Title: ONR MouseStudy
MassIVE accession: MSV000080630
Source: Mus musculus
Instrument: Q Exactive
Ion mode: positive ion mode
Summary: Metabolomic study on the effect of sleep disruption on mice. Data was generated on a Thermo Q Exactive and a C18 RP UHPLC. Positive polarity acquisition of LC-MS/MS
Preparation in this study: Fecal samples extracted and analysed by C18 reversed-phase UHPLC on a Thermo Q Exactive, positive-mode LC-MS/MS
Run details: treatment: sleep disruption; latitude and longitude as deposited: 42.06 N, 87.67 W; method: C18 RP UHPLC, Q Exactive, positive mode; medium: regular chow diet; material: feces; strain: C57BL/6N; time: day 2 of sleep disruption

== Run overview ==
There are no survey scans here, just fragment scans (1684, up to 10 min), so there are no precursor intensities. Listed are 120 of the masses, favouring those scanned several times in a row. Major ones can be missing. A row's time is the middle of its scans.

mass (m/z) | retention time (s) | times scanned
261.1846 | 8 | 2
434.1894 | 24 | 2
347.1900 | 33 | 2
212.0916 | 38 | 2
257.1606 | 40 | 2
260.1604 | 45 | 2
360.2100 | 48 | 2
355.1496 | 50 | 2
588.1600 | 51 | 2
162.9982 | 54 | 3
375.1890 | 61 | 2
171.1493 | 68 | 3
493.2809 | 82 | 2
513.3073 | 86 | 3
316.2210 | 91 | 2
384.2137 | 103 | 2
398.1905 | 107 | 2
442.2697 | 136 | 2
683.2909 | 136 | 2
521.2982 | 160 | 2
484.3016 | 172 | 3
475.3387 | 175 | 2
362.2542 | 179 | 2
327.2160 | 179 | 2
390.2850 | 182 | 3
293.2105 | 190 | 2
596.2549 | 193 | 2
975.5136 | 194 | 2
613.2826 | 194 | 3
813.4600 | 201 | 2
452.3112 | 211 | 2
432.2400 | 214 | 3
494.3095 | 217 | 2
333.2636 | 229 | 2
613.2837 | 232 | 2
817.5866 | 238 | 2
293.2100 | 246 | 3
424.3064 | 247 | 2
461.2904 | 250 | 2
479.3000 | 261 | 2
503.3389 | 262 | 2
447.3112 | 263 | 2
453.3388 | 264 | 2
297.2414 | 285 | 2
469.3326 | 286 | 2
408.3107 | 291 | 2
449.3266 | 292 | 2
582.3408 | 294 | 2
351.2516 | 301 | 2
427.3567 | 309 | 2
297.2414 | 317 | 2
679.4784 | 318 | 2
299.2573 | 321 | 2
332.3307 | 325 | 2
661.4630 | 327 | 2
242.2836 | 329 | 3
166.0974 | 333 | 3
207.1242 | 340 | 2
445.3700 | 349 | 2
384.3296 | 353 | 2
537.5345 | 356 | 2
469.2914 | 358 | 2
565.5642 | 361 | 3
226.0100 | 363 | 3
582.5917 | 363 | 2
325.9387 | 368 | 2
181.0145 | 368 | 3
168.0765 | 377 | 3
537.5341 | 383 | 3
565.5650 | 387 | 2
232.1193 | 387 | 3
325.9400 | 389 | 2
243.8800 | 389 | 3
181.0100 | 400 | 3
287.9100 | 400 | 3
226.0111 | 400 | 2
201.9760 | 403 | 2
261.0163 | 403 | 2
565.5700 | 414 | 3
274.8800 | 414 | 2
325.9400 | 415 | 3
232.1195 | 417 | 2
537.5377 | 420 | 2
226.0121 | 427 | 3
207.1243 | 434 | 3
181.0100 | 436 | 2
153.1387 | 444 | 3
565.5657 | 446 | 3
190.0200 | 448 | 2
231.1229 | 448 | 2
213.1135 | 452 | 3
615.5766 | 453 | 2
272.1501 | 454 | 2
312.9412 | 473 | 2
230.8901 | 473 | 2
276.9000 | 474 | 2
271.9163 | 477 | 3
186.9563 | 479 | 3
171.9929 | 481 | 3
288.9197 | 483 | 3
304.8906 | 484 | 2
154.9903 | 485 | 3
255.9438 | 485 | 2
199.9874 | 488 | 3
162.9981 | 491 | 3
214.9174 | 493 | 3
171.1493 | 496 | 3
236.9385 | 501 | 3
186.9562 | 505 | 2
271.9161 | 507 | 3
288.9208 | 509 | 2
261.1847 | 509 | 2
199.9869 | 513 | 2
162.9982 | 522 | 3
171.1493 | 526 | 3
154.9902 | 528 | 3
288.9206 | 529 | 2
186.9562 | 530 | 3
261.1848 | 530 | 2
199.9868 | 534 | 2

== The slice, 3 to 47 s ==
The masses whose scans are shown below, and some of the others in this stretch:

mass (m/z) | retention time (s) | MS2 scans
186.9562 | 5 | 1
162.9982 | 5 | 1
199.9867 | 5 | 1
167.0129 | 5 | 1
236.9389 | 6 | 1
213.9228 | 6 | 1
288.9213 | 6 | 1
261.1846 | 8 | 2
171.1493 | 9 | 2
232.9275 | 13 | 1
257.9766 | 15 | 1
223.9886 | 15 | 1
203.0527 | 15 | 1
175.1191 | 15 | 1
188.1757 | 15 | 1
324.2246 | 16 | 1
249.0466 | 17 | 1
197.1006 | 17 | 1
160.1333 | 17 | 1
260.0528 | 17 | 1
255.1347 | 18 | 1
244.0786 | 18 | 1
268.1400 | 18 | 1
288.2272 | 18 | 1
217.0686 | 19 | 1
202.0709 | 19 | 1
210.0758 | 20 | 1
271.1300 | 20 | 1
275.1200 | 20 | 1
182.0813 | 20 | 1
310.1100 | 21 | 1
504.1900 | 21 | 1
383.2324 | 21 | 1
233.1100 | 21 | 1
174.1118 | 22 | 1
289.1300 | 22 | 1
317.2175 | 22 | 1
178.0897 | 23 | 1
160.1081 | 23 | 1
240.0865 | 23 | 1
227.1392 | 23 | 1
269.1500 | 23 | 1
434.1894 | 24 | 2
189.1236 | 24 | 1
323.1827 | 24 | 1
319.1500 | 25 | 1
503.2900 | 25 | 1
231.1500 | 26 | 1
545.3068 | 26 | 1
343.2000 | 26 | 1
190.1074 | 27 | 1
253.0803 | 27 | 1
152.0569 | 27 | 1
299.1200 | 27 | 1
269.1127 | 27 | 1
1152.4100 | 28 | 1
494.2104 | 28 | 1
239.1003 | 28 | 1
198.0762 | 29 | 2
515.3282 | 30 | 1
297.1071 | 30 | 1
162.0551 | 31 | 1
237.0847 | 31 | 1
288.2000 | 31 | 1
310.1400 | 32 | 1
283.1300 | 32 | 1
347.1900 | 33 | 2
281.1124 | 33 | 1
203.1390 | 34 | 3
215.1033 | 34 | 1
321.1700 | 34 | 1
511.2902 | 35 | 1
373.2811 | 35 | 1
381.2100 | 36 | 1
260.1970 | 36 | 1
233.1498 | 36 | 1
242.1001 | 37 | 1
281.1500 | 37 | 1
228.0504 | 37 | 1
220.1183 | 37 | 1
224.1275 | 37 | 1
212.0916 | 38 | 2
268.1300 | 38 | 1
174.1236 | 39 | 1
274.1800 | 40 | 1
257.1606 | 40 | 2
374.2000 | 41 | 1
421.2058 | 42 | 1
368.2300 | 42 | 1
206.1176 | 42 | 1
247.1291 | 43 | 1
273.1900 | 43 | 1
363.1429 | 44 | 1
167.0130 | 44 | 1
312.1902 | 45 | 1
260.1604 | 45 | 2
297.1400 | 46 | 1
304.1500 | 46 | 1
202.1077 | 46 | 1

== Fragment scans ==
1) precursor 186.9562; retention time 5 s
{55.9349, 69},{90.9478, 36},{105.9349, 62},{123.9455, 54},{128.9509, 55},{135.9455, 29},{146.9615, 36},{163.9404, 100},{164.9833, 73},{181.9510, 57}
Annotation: Likely inorganic or metal-containing ion.

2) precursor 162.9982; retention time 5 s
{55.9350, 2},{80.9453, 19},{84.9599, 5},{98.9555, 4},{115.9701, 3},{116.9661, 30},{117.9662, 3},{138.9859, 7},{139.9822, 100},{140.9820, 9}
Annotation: Likely inorganic or metal-containing ion.

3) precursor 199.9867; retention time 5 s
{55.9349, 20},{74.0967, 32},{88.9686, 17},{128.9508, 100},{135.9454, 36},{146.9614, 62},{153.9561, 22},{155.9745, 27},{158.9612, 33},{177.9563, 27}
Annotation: Likely inorganic or metal-containing ion.

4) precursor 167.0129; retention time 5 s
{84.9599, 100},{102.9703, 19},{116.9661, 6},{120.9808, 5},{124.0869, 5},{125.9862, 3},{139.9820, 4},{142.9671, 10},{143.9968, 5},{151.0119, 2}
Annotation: Reads as calcium adduct ion (CaC5H7N2O2+).

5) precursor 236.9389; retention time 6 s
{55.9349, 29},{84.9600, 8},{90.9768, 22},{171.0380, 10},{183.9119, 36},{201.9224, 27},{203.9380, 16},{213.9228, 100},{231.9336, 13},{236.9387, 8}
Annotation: Likely inorganic or metal-containing ion.

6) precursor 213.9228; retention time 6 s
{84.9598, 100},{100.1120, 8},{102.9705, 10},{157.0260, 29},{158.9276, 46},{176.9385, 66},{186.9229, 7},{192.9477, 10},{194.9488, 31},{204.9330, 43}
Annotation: Likely inorganic or metal-containing ion.

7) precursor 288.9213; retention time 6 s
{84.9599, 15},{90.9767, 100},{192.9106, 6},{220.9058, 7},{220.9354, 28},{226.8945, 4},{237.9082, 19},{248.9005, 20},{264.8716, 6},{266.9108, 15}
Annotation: Likely inorganic or metal-containing ion.

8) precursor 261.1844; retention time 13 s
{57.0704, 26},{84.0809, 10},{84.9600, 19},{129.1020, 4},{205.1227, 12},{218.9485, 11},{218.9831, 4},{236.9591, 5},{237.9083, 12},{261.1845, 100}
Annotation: Mass differences fit C4H8 to 205.1227. By mass alone: 84.0809 C5H10N+, 57.0704 C4H9+. No confident formula. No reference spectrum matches.

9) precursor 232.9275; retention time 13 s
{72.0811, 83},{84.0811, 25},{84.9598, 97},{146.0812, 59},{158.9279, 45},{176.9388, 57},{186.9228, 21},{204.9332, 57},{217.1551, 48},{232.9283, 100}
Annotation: Likely inorganic or metal-containing ion. This scan alone may not settle the call.

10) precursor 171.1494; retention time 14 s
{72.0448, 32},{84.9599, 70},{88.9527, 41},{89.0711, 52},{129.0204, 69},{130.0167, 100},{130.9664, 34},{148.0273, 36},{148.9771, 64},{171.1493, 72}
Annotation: Tentative composition C9H19N2O+. This scan alone may not settle the call. Some main peaks are unassigned, so the spectrum may be mixed.

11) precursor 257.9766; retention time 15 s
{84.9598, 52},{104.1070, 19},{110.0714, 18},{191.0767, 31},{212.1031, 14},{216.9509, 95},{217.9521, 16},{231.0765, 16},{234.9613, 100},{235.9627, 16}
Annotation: Likely inorganic or metal-containing ion.

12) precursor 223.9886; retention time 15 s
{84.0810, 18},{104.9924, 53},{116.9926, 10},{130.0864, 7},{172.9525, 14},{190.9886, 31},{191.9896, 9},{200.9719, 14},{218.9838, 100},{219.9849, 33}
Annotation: Likely metal adduct ion.

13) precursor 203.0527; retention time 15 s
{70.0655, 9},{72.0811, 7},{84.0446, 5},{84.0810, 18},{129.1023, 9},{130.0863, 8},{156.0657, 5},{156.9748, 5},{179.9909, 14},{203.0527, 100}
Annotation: By mass alone: 84.0446 C4H6NO+. No confident formula. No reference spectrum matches.

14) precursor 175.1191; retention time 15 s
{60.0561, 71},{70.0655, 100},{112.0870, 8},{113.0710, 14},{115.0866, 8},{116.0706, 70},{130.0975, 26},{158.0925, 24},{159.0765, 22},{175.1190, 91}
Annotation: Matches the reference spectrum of Arginine. Formula C6H14N4O2, ion [M+H]+, structure NC(=N)NCCCC(N)C(=O)O. Compound class: Organic acids and derivatives / Carboxylic acids and derivatives.
Peak assignments:
  175.1190 C6H15N4O2+ (precursor)
  158.0925 C6H12N3O2+ loss of NH3
  130.0975 C5H12N3O+ loss of CH3NO
  116.0706 C5H10NO2+ loss of CH5N3
  115.0866 C5H11N2O+ loss of CH4N2O
  113.0710 C5H9N2O+ loss of CH6N2O
  112.0870 C5H10N3+ loss of CH5NO2
  70.0655 C4H8N+

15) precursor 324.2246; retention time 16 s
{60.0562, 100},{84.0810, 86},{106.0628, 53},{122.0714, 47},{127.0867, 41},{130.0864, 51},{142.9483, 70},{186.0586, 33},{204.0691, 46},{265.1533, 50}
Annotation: By mass alone: 84.0810 C5H10N+. No confident formula. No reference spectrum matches.

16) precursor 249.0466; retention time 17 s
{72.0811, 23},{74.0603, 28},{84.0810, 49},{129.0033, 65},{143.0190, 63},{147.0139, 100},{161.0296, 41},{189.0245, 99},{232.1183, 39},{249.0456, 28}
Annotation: Mass differences fit C2H4O2 to 189.0245. By mass alone: 74.0603 C3H8NO+. Candidate ion formulas, none certain: C6H9N4O7+ 0.21. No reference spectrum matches.

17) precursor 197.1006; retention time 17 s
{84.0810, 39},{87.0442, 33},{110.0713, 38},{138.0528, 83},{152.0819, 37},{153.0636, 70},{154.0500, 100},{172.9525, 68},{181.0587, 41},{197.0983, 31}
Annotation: Comes out with scan 14, and together they fit one molecule, C6H14N4O2, as [M+H]+ there and [M+Na]+ here. That would make the ion C6H14N4NaO2+.
Candidates for C6H14N4O2 [M+Na]+, with the chance of each:
  Arginine, NC(N)=NCCCC(N)C(=O)O: 0.11
  something else: 0.89
Peak assignments:
  153.0636 C5H10N2NaO2+ loss of CH4N2
  138.0528 C5H9NNaO2+ loss of CH5N3
  110.0713 C5H8N3+
  87.0442 C4H7O2+
  84.0810 C5H10N+

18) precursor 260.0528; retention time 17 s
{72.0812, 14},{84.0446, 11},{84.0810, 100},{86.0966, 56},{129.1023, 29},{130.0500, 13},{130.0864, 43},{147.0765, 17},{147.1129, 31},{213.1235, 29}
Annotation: Likely formula C8H15NO6 ([M+K]+, ion C8H15KNO6+). Another ion of the same compound would help confirm this.
Peak assignments:
  130.0864 C6H12NO2+
  130.0500 C5H8NO3+
  86.0966 C5H12N+
  84.0810 C5H10N+
  84.0446 C4H6NO+
  72.0812 C4H10N+

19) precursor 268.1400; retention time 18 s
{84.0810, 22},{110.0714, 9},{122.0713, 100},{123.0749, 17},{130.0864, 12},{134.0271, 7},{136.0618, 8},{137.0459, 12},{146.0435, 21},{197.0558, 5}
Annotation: By mass alone: 84.0810 C5H10N+. No confident formula. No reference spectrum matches.

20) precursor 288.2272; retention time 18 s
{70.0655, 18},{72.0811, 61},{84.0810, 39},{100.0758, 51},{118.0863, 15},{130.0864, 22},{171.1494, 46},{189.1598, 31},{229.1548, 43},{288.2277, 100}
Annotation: Tentative composition C14H30N3O3+.
Peak assignments:
  288.2277 C14H30N3O3+ (precursor)
  229.1548 C11H21N2O3+ loss of C3H9N
  189.1598 C9H21N2O2+ loss of C5H9NO
  171.1494 C9H19N2O+
  130.0864 C6H12NO2+
  118.0863 C5H12NO2+
  100.0758 C5H10NO+
  84.0810 C5H10N+
  72.0811 C4H10N+
  70.0655 C4H8N+

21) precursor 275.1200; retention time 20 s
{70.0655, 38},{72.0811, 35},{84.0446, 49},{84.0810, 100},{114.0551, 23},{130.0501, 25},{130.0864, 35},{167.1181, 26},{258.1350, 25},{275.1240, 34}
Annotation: By mass alone: 84.0810 C5H10N+, 84.0446 C4H6NO+, 72.0811 C4H10N+, 70.0655 C4H8N+. No confident formula. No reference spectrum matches.

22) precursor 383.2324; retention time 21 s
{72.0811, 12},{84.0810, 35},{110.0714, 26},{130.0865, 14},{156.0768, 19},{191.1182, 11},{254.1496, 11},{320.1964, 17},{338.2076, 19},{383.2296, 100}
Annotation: By mass alone: 84.0810 C5H10N+, 72.0811 C4H10N+. No confident formula. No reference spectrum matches.

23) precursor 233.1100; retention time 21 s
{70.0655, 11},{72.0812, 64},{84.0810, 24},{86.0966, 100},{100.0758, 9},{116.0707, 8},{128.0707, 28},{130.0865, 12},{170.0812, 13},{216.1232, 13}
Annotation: By mass alone: 72.0812 C4H10N+, 70.0655 C4H8N+. No confident formula. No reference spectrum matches.

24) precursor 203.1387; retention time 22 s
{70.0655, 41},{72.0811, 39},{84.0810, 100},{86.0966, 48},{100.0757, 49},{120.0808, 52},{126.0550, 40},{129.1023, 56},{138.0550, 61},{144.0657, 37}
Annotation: Likely formula C9H18N2O3 ([M+H]+, ion C9H19N2O3+).
Peak assignments:
  144.0657 C6H10NO3+ loss of C3H9N
  129.1023 C6H13N2O+ loss of C3H6O2
  126.0550 C6H8NO2+
  120.0808 C8H10N+
  100.0757 C5H10NO+
  86.0966 C5H12N+
  84.0810 C5H10N+
  72.0811 C4H10N+
  70.0655 C4H8N+

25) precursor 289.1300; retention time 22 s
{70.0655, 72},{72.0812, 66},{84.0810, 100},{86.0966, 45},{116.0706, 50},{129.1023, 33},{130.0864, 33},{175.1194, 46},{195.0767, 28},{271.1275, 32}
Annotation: By mass alone: 116.0706 C5H10NO2+, 86.0966 C5H12N+, 84.0810 C5H10N+, 72.0812 C4H10N+, 70.0655 C4H8N+. Candidate ion formulas, none certain: C14H17N4O3+ 0.27. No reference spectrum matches.

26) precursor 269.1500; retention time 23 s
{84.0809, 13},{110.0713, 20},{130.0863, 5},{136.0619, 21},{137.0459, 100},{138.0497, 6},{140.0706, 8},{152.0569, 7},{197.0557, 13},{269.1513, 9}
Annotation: Tentative composition C13H21N2O4+. This spectrum alone may not be enough to confirm it.

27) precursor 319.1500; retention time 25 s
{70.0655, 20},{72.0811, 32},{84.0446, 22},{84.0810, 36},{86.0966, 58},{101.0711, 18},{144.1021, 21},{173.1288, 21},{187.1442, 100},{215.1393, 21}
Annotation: Likely formula C13H22N2O7 ([M+H]+, ion C13H23N2O7+). Likely class: Carboxylic acids and derivatives.
Peak assignments:
  215.1393 C10H19N2O3+
  187.1442 C9H19N2O2+
  173.1288 C8H17N2O2+
  144.1021 C7H14NO2+
  101.0711 C4H9N2O+
  86.0966 C5H12N+
  84.0810 C5H10N+
  84.0446 C4H6NO+
  72.0811 C4H10N+
  70.0655 C4H8N+

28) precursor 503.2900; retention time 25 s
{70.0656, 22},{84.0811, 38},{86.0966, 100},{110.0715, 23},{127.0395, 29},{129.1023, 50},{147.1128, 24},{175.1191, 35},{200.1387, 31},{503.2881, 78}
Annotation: By mass alone: 86.0966 C5H12N+, 84.0811 C5H10N+, 70.0656 C4H8N+. Candidate ion formulas, none certain: C23H43N4O6S+ 0.32. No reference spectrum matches.

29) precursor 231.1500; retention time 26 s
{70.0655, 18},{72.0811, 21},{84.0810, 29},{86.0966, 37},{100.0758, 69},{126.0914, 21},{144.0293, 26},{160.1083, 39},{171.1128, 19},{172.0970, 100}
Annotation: By mass alone: 86.0966 C5H12N+, 84.0810 C5H10N+, 72.0811 C4H10N+, 70.0655 C4H8N+. No confident formula. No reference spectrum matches.

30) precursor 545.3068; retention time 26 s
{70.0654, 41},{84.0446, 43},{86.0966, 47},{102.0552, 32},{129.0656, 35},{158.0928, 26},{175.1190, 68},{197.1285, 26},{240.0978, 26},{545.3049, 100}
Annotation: By mass alone: 129.0656 C5H9N2O2+, 102.0552 C4H8NO2+, 86.0966 C5H12N+, 84.0446 C4H6NO+, 70.0654 C4H8N+. No confident formula. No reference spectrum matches.

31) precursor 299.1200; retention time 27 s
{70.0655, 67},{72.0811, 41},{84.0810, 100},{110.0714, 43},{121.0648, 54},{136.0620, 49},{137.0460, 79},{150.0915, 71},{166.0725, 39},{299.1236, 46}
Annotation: By mass alone: 84.0810 C5H10N+, 72.0811 C4H10N+, 70.0655 C4H8N+. No confident formula. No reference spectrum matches.

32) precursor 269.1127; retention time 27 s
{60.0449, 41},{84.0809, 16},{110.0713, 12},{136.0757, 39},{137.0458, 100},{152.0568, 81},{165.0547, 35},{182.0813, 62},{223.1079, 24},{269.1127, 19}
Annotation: [M+H]+ of C12H16N2O5; a weak lead is Ser-Tyr, NC(CO)C(=O)NC(Cc1ccc(O)cc1)C(=O)O or something close to it. Likely class: Carboxylic acids and derivatives.
Peak assignments:
  269.1127 C12H17N2O5+ (precursor)
  223.1079 C11H15N2O3+ loss of CH2O2
  182.0813 C9H12NO3+ loss of C3H5NO2
  165.0547 C9H9O3+
  136.0757 C8H10NO+
  84.0809 C5H10N+
  60.0449 C2H6NO+

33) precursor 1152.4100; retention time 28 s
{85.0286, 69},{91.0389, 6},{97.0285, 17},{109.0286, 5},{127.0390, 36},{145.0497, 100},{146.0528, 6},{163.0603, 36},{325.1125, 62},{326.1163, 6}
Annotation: By mass alone: 91.0389 C3H7O3+, 85.0286 C4H5O2+. No confident formula. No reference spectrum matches.

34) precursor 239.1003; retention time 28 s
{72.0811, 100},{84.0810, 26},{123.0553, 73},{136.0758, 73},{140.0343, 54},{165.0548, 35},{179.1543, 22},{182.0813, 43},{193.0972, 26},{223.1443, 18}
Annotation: [M+H]+ of C11H14N2O4; a weak lead is Gly-Tyr, NCC(=O)NC(Cc1ccc(O)cc1)C(=O)O or something close to it.
Peak assignments:
  193.0972 C10H13N2O2+ loss of CH2O2
  182.0813 C9H12NO3+ loss of C2H3NO
  165.0548 C9H9O3+ loss of C2H6N2O
  140.0343 C6H6NO3+ loss of C5H9NO
  136.0758 C8H10NO+
  123.0553 C6H7N2O+
  84.0810 C5H10N+
  72.0811 C4H10N+

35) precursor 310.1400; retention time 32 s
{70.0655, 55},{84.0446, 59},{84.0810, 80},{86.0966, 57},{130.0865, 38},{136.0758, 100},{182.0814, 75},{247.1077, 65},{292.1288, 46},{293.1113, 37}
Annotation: [M+H]+ of C14H19N3O5; probably Gln-Tyr, NC(=O)CCC(N)C(=O)NC(Cc1ccc(O)cc1)C(=O)O or a near isomer.
Peak assignments:
  293.1113 C14H17N2O5+ loss of NH3
  292.1288 C14H18N3O4+ loss of H2O
  247.1077 C13H15N2O3+ loss of CH5NO2
  182.0814 C9H12NO3+
  136.0758 C8H10NO+
  130.0865 C6H12NO2+
  86.0966 C5H12N+
  84.0810 C5H10N+
  84.0446 C4H6NO+
  70.0655 C4H8N+

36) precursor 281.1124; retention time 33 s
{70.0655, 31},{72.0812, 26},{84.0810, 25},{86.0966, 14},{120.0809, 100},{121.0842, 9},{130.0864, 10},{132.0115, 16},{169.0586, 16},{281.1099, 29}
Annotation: [M+H]+ of C13H16N2O5; a weak lead is H-phe-asp-oh, NC(Cc1ccccc1)C(=O)NC(CC(=O)O)C(=O)O or something close to it. Likely class: Carboxylic acids and derivatives.
Peak assignments:
  130.0864 C6H12NO2+
  120.0809 C8H10N+
  86.0966 C5H12N+
  84.0810 C5H10N+
  72.0812 C4H10N+
  70.0655 C4H8N+

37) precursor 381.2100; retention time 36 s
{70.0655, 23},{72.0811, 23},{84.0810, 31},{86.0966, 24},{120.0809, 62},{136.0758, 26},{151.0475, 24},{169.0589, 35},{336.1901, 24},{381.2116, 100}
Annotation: Likely formula C16H30N4O5 ([M+Na]+, ion C16H30N4NaO5+). This scan alone may not settle the call.
Peak assignments:
  381.2116 C16H30N4NaO5+ (precursor)
  336.1901 C15H27N3NaO4+ loss of CH3NO
  169.0589 C5H10N2NaO3+
  151.0475 C5H8N2NaO2+
  136.0758 C8H10NO+
  120.0809 C8H10N+
  86.0966 C5H12N+
  84.0810 C5H10N+
  72.0811 C4H10N+
  70.0655 C4H8N+

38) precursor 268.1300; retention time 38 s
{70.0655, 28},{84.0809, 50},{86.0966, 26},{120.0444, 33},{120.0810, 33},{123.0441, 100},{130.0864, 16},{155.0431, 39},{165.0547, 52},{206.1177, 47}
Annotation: By mass alone: 120.0810 C8H10N+, 86.0966 C5H12N+, 84.0809 C5H10N+, 70.0655 C4H8N+. No confident formula. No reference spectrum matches.

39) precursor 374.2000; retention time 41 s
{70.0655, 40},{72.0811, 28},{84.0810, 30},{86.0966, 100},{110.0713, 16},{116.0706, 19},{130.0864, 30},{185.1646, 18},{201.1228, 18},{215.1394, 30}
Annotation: By mass alone: 116.0706 C5H10NO2+, 86.0966 C5H12N+, 84.0810 C5H10N+, 72.0811 C4H10N+, 70.0655 C4H8N+. No confident formula. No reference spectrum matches.

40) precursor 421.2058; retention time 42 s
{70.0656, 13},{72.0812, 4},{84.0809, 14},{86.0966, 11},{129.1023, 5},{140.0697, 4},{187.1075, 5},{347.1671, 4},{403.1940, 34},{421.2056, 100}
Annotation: Mass differences fit H2O to 403.1940. By mass alone: 86.0966 C5H12N+, 84.0809 C5H10N+, 72.0812 C4H10N+, 70.0656 C4H8N+. Candidate ion formulas, none certain: C18H30N4NaO6+ 0.21. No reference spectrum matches.

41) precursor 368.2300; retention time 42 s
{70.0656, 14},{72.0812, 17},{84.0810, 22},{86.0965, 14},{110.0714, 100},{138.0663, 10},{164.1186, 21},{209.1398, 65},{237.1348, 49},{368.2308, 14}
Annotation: Likely formula C17H29N5O4 ([M+H]+, ion C17H30N5O4+).
Candidates for C17H29N5O4 [M+H]+, with the chance of each:
  CCC(C)C(NC(=O)C(NC(=O)C(N)Cc1cnc[nH]1)C(C)C)C(=O)O: 0.17
  CC(C)CC(NC(=O)C(NC(=O)C(N)Cc1cnc[nH]1)C(C)C)C(=O)O: 0.06
  something else: 0.77
Peak assignments:
  368.2308 C17H30N5O4+ (precursor)
  237.1348 C11H17N4O2+
  209.1398 C10H17N4O+
  164.1186 C9H14N3+
  138.0663 C6H8N3O+
  110.0714 C5H8N3+
  86.0965 C5H12N+
  84.0810 C5H10N+
  72.0812 C4H10N+
  70.0656 C4H8N+

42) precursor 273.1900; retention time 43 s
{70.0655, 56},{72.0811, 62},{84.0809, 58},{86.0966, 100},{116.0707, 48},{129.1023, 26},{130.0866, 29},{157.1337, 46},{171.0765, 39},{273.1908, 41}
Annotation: By mass alone: 86.0966 C5H12N+, 72.0811 C4H10N+, 70.0655 C4H8N+. No confident formula. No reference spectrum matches.

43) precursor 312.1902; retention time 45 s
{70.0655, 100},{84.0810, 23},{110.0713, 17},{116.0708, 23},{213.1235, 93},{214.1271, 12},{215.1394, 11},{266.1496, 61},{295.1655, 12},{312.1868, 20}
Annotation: [M+H]+ of C15H25N3O4; a weak lead is Val-pro-pro, CC(C)C(N)C(=O)N1CCCC1C(=O)N1CCCC1C(=O)O or something close to it.
Peak assignments:
  295.1655 C15H23N2O4+ loss of NH3
  266.1496 C13H20N3O3+ loss of C2H6O
  215.1394 C10H19N2O3+ loss of C5H7NO
  213.1235 C10H17N2O3+ loss of C5H9NO
  116.0708 C5H10NO2+
  110.0713 C5H8N3+
  84.0810 C5H10N+
  70.0655 C4H8N+

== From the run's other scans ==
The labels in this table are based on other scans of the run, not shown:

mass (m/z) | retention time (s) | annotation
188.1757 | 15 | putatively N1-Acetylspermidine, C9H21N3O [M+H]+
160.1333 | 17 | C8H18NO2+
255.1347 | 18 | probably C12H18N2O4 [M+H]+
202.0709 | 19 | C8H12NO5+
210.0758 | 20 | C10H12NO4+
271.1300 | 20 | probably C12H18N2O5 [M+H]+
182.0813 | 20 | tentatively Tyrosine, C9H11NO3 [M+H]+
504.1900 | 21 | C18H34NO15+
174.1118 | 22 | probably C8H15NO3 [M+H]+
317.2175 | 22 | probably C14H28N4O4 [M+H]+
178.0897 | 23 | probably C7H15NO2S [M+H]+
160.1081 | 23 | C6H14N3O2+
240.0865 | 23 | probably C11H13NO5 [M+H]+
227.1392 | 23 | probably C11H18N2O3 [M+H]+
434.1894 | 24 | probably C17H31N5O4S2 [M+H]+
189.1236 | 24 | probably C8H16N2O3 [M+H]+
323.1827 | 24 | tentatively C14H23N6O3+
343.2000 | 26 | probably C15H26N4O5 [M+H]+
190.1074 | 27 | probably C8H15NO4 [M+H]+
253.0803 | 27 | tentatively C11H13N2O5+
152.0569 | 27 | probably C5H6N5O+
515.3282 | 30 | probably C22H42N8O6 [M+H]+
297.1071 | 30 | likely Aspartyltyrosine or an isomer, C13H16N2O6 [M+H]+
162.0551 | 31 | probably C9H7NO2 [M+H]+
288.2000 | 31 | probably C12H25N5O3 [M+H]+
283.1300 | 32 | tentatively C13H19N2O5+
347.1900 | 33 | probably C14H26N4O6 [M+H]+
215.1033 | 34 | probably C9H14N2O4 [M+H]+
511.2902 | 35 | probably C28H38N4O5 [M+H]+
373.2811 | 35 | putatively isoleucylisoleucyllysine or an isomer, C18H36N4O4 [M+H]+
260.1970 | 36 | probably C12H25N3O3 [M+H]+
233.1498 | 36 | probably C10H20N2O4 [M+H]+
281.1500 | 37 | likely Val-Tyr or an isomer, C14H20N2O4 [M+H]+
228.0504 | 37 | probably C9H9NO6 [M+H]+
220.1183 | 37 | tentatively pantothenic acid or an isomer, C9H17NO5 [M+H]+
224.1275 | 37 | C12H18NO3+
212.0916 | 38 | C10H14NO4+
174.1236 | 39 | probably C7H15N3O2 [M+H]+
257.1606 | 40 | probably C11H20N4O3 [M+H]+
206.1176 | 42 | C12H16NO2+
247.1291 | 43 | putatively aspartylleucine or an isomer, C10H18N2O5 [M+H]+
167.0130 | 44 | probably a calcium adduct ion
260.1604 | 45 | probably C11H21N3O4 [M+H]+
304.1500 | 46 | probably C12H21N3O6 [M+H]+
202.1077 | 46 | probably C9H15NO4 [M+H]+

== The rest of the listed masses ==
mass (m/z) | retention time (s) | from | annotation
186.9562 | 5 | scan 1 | probably an inorganic or metal-containing ion
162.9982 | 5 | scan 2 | probably an inorganic or metal-containing ion
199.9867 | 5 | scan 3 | probably an inorganic or metal-containing ion
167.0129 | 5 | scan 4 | probably a calcium adduct ion
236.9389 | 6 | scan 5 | probably an inorganic or metal-containing ion
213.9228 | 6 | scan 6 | probably an inorganic or metal-containing ion
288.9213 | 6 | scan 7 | probably an inorganic or metal-containing ion
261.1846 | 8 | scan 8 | unknown
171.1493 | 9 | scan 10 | tentatively C9H19N2O+ (the spectrum may be mixed)
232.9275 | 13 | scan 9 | probably an inorganic or metal-containing ion
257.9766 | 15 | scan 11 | probably an inorganic or metal-containing ion
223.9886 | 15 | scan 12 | probably a metal adduct ion
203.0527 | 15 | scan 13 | unknown
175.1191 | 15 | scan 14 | putatively Arginine, C6H14N4O2 [M+H]+
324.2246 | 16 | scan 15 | unknown
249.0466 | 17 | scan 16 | unknown
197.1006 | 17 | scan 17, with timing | probably [M+Na]+ of the molecule that gives 175.1191 (putatively Arginine)
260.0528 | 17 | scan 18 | probably C8H15NO6 [M+K]+
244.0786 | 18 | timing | probably [M+Na]+ of the molecule that gives 260.0528 (C8H15NO6)
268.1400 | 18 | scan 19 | unknown
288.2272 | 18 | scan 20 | tentatively C14H30N3O3+
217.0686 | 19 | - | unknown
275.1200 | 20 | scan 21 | unknown
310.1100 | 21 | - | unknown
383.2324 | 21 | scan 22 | unknown
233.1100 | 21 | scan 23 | unknown
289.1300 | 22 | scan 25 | unknown
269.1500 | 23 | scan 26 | tentatively C13H21N2O4+
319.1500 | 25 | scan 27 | probably C13H22N2O7 [M+H]+
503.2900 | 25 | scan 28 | unknown
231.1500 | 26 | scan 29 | unknown
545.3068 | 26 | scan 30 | unknown
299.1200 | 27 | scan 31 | unknown
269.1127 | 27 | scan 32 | tentatively Ser-Tyr or an isomer, C12H16N2O5 [M+H]+
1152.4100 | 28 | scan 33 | unknown
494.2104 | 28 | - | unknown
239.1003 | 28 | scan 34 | tentatively Gly-Tyr or an isomer, C11H14N2O4 [M+H]+
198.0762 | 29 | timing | probably [M+H-NH3]+ of the molecule that gives 215.1033 (C9H14N2O4)
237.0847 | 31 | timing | probably [M+Na]+ of the molecule that gives 215.1033 (C9H14N2O4)
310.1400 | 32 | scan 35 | likely Gln-Tyr or an isomer, C14H19N3O5 [M+H]+
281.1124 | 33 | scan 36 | tentatively H-phe-asp-oh or an isomer, C13H16N2O5 [M+H]+
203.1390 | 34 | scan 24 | probably C9H18N2O3 [M+H]+
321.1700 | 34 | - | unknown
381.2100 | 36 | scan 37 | probably C16H30N4O5 [M+Na]+
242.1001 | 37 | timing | probably [M+Na]+ of the molecule that gives 220.1183 (tentatively pantothenic acid or an isomer)
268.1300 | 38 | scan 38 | unknown
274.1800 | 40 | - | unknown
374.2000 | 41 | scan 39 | unknown
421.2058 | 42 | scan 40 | unknown
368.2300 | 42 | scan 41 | probably C17H29N5O4 [M+H]+
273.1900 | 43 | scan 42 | unknown
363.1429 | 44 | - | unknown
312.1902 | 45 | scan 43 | tentatively Val-pro-pro or an isomer, C15H25N3O4 [M+H]+
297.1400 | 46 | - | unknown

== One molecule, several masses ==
- At 15 s, 2 masses probably come from one molecule, putatively Arginine (C6H14N4O2): 175.1191 [M+H]+ and 197.1006 [M+Na]+.
- At 17 s, 2 masses probably come from one molecule, C8H15NO6: 260.0528 [M+K]+ and 244.0786 [M+Na]+.
- At 34 s, 3 masses probably come from one molecule, C9H14N2O4: 215.1033 [M+H]+, 237.0847 [M+Na]+ and 198.0762 [M+H-NH3]+.
- At 37 s, 2 masses probably come from one molecule, tentatively pantothenic acid or an isomer (C9H17NO5): 220.1183 [M+H]+ and 242.1001 [M+Na]+.